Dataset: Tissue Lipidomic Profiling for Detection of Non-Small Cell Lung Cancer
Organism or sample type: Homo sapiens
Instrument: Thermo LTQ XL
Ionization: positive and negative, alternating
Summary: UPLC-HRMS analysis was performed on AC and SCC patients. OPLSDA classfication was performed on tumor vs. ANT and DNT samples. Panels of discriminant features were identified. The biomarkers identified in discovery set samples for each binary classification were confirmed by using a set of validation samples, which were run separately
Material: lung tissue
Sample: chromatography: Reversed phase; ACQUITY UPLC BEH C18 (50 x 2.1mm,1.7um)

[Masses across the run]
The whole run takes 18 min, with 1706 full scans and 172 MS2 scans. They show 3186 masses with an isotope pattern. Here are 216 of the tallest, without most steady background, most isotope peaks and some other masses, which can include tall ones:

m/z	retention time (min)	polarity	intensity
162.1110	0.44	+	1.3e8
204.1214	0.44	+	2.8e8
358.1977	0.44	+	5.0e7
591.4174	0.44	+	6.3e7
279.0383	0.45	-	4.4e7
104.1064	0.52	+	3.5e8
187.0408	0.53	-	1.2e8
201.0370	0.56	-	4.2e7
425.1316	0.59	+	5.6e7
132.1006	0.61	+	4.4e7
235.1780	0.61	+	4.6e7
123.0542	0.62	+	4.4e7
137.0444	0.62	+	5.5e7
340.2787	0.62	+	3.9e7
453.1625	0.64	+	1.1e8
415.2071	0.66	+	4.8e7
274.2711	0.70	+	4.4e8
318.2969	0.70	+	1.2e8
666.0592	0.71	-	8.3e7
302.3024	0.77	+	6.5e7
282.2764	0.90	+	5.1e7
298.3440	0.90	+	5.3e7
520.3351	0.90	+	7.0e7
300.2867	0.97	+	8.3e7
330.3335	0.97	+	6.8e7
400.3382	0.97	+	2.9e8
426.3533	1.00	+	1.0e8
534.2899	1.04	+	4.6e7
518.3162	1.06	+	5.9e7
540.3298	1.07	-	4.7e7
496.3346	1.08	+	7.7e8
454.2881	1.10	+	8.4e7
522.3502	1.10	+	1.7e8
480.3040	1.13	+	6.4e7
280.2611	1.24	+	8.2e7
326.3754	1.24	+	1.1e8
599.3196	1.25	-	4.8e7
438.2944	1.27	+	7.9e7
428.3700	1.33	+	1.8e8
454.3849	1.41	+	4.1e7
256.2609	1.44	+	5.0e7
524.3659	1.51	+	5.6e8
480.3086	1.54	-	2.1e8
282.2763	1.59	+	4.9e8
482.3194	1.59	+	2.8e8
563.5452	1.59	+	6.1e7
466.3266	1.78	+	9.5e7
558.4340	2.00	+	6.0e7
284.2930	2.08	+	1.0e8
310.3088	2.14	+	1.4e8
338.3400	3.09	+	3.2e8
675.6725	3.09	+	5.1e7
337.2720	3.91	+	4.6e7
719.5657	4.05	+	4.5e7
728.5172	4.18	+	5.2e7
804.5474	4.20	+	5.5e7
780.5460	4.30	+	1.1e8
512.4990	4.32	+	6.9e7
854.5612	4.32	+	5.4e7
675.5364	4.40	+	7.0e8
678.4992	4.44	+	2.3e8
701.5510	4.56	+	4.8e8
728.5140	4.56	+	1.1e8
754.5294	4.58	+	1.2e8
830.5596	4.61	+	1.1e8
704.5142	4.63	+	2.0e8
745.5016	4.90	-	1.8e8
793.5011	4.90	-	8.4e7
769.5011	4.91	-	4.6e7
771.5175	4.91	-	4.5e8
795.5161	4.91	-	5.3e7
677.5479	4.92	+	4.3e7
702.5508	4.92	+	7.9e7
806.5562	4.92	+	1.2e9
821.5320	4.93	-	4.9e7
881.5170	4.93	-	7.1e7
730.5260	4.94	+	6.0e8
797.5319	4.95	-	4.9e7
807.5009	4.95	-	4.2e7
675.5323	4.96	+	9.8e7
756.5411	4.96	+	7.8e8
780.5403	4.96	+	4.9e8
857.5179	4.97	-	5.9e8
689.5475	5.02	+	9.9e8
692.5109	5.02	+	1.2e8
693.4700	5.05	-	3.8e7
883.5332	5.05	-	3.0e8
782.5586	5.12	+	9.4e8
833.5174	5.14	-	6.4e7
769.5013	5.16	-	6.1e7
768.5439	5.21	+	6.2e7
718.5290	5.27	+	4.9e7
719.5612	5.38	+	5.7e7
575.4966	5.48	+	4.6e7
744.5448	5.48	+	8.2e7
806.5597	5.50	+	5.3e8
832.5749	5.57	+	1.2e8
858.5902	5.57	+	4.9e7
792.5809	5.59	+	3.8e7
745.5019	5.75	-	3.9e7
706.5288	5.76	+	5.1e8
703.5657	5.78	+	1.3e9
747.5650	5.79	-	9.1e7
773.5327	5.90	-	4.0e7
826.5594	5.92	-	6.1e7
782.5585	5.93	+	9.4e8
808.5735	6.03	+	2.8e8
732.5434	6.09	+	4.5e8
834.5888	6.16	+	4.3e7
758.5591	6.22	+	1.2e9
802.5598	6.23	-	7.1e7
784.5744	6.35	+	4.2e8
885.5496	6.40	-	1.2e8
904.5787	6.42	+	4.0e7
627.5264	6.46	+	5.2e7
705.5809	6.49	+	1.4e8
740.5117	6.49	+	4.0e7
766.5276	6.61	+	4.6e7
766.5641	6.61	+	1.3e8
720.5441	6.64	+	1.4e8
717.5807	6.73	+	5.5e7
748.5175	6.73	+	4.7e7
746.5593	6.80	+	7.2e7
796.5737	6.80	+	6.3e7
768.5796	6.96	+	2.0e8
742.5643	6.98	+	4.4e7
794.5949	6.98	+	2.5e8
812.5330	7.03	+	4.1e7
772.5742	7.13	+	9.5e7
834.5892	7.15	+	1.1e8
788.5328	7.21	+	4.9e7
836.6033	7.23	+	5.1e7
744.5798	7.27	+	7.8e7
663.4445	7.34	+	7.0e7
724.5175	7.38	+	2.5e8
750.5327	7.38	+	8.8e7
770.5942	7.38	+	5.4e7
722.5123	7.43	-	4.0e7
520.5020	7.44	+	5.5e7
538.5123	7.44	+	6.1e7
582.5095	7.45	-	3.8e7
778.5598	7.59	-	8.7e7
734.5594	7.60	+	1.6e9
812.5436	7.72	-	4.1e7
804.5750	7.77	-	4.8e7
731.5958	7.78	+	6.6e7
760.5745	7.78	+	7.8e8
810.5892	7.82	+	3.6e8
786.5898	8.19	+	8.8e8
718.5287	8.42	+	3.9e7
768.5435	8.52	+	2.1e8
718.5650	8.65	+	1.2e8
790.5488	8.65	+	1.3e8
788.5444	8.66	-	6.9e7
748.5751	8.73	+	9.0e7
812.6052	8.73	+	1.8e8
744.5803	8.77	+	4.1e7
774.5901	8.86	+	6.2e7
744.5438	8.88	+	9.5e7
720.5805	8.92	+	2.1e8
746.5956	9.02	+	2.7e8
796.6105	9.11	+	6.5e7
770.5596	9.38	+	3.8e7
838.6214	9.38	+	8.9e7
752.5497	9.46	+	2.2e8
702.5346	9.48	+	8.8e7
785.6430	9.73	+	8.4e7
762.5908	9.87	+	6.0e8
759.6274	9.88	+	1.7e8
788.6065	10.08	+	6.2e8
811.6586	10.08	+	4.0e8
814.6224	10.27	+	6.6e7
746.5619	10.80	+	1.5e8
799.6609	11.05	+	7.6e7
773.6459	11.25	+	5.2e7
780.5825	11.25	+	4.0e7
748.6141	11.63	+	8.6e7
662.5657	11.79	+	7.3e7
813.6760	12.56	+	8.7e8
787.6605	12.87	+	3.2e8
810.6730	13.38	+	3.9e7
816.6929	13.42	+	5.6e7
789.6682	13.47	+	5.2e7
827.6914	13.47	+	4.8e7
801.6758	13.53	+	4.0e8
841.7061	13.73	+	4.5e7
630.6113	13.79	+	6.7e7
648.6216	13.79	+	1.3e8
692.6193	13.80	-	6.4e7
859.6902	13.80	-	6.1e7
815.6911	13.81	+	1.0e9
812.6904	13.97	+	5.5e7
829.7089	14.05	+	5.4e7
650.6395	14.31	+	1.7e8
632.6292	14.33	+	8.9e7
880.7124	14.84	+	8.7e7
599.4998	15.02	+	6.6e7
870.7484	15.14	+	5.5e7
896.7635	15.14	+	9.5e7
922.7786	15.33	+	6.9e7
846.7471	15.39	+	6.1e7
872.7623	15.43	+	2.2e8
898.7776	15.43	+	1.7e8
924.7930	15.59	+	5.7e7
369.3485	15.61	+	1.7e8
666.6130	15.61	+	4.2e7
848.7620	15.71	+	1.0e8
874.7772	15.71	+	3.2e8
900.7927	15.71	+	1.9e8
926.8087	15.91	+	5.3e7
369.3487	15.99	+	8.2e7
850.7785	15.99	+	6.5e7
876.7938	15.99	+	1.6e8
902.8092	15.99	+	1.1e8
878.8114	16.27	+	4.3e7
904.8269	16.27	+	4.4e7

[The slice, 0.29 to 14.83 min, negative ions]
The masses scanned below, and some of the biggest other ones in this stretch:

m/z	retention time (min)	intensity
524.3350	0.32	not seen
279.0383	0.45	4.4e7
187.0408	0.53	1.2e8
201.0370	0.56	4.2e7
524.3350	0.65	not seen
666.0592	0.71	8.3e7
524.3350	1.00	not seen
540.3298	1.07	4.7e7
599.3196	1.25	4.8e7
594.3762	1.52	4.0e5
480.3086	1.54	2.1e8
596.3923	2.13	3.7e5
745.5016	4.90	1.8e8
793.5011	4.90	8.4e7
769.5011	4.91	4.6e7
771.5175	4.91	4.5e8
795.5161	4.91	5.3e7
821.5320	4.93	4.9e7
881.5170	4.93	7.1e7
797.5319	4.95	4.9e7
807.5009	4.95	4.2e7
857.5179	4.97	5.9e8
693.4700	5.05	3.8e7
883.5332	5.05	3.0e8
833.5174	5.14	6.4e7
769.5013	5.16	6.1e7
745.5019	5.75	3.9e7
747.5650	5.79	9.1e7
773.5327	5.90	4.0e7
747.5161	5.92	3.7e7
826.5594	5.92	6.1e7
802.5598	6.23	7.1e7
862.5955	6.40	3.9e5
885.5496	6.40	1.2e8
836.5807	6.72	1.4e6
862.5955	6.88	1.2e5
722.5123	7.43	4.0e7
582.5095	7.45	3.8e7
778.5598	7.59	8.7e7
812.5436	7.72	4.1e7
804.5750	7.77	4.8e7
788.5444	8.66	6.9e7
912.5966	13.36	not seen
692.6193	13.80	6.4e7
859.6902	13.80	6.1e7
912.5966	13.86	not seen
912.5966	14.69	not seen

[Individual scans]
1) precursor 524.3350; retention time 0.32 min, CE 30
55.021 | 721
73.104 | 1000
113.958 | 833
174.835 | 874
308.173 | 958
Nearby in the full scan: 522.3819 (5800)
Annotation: Ion formula probably C25H51NO8P-. Much of the strong signal is not assigned to this ion.

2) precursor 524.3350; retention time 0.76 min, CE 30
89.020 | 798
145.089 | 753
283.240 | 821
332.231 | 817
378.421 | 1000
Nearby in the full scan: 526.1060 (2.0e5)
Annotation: Ion formula probably C25H51NO8P-. A better scan would help confirm this. Much of the strong signal is not assigned to this ion.

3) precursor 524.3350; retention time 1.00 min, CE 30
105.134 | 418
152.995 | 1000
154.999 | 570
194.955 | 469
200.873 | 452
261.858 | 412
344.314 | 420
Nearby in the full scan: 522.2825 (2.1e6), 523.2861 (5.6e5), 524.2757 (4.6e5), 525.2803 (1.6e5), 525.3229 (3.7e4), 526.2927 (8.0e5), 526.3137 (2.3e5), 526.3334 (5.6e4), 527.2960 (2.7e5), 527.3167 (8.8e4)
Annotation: Ion formula probably C25H51NO8P-.

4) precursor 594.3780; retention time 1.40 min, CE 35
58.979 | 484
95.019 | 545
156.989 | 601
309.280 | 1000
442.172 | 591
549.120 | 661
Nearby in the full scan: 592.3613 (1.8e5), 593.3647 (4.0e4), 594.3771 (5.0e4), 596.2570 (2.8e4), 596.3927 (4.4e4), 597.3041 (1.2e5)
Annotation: Ion formula probably C29H57NO9P-. Much of the strong signal is not assigned to this ion.

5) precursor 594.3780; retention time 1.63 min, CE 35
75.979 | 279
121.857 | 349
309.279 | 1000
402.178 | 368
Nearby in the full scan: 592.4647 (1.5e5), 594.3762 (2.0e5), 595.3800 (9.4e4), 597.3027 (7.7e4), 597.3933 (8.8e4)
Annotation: Likely the lipid LPC 20:1 (C28H56NO7P, [M+HCOO]-).
Assigned peaks: 309.279 C20H37O2-

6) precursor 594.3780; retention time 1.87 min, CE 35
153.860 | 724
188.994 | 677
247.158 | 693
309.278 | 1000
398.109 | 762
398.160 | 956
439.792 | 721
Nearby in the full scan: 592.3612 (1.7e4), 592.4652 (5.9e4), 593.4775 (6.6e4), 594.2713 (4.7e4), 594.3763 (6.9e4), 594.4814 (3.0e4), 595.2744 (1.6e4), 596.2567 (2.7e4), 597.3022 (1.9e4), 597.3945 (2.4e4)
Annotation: Ion formula probably C29H57NO9P-. The spectrum may be mixed.

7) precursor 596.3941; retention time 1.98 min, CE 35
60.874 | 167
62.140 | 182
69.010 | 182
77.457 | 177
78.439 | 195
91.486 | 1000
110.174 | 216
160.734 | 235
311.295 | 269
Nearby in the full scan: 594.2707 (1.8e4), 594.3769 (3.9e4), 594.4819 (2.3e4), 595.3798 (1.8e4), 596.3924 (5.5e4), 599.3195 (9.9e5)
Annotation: Ion formula probably C29H59NO9P-. A better scan would help confirm this. Much of the strong signal is not assigned to this ion.

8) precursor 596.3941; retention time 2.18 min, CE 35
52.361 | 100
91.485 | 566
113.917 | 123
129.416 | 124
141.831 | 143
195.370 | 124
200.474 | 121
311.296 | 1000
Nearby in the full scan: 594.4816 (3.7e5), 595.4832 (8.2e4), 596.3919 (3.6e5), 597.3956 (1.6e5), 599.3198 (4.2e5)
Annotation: Ion formula probably C29H59NO9P-. Much of the strong signal is not assigned to this ion.

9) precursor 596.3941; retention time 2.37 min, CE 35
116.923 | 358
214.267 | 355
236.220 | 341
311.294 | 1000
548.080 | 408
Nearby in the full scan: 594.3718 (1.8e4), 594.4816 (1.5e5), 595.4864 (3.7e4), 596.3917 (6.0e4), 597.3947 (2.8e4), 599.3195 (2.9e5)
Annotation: Ion formula probably C29H59NO9P-. Much of the strong signal is not assigned to this ion.

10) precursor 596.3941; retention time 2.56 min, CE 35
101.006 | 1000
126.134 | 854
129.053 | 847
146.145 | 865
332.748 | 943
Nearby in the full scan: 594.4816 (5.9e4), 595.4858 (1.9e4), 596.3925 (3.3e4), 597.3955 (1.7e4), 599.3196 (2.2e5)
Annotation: Ion formula probably C29H59NO9P-. A better scan would help confirm this. Much of the strong signal is not assigned to this ion.

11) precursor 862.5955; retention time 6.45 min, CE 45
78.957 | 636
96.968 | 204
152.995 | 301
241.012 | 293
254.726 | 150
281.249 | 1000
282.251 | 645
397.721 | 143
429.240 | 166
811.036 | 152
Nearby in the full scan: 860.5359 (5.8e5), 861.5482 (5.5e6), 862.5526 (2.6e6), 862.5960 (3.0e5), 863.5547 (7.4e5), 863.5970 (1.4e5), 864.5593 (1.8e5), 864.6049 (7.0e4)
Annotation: Ion formula probably C49H85NO9P-. The spectrum may be mixed.

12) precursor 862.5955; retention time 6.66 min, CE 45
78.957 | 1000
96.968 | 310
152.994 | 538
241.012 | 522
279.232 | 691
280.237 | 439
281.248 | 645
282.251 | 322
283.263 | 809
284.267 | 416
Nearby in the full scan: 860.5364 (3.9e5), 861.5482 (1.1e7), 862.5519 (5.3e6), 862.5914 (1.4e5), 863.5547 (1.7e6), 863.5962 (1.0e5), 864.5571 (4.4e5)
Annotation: Ion formula probably C49H85NO9P-. The spectrum may be mixed.

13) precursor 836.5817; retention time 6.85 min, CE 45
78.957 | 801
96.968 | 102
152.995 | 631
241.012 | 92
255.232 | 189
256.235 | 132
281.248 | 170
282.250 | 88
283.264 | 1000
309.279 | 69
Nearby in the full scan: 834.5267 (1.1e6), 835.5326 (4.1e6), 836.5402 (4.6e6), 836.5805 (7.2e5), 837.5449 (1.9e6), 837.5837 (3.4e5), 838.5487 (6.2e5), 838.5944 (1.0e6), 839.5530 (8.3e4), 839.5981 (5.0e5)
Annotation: Ion formula probably C47H83NO9P-. This spectrum alone may not be enough to confirm it. The spectrum may be mixed.

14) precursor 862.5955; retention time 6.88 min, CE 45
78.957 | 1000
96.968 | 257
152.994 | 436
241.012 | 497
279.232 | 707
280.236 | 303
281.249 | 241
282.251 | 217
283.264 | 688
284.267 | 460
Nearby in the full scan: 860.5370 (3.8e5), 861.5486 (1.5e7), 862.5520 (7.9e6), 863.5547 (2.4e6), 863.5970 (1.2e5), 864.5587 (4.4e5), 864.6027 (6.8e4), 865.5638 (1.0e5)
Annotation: Ion formula probably C49H85NO9P-. Much of the strong signal is not assigned to this ion. The spectrum may be mixed.

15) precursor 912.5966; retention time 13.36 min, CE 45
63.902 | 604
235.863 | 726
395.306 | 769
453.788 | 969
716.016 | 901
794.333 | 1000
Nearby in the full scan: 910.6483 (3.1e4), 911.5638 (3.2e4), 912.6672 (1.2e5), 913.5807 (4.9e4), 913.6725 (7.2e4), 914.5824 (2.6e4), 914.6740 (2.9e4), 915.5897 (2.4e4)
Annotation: Ion formula probably C49H87NO12P-. Much of the strong signal is not assigned to this ion.

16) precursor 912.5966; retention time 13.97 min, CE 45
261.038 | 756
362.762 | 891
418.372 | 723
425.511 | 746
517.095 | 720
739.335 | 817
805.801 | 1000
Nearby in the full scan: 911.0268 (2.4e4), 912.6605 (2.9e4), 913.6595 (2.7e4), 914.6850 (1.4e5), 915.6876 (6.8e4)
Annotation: Ion formula probably C49H87NO12P-. A better scan would help confirm this. Much of the strong signal is not assigned to this ion.

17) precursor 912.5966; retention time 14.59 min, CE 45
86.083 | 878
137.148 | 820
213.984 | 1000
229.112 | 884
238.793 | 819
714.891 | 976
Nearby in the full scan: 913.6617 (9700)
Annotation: Ion formula probably C49H87NO12P-.

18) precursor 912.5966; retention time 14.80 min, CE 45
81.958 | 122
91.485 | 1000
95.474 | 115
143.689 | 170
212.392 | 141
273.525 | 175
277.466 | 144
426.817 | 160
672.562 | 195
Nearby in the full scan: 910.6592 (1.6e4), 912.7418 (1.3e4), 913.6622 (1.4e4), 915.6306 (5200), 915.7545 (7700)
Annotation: Ion formula probably C49H87NO12P-. Much of the strong signal is not assigned to this ion.

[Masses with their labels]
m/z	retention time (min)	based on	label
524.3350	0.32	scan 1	tentatively C25H51NO8P- (the spectrum may be mixed) (not in the survey scan, so doubtful)
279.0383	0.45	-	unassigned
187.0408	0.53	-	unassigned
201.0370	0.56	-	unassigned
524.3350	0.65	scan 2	tentatively C25H51NO8P- (the spectrum may be mixed) (not in the survey scan, so doubtful)
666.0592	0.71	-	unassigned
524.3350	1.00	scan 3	tentatively C25H51NO8P- (not in the survey scan, so doubtful)
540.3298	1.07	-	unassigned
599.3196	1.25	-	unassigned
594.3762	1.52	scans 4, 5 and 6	likely LPC 20:1, C28H56NO7P [M+HCOO]-
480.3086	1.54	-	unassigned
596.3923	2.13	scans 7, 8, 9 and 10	tentatively C29H59NO9P- (the spectrum may be mixed)
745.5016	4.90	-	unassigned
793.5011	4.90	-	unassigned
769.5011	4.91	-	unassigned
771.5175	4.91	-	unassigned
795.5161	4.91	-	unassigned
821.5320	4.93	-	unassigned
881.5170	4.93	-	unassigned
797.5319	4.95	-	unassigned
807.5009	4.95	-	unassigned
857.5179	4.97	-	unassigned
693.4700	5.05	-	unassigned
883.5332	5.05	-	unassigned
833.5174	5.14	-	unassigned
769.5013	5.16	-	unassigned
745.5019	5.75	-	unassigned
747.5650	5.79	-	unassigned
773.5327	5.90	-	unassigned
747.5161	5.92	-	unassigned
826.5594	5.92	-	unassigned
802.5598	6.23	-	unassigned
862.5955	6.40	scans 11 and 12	tentatively C49H85NO9P- (the spectrum may be mixed)
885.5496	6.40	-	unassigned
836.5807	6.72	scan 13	tentatively C47H83NO9P- (the spectrum may be mixed)
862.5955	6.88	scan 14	tentatively C49H85NO9P- (the spectrum may be mixed)
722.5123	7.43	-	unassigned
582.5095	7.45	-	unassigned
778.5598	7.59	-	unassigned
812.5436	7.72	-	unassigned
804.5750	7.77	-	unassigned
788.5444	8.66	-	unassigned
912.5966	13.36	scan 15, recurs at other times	tentatively C49H87NO12P- (the spectrum may be mixed) (not in the survey scan, so doubtful) (perhaps background, or a peak's tail)
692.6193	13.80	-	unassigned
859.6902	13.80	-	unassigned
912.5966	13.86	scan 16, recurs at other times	tentatively C49H87NO12P- (the spectrum may be mixed) (not in the survey scan, so doubtful) (perhaps background, or a peak's tail)
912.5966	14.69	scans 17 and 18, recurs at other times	tentatively C49H87NO12P- (not in the survey scan, so doubtful) (perhaps background, or a peak's tail)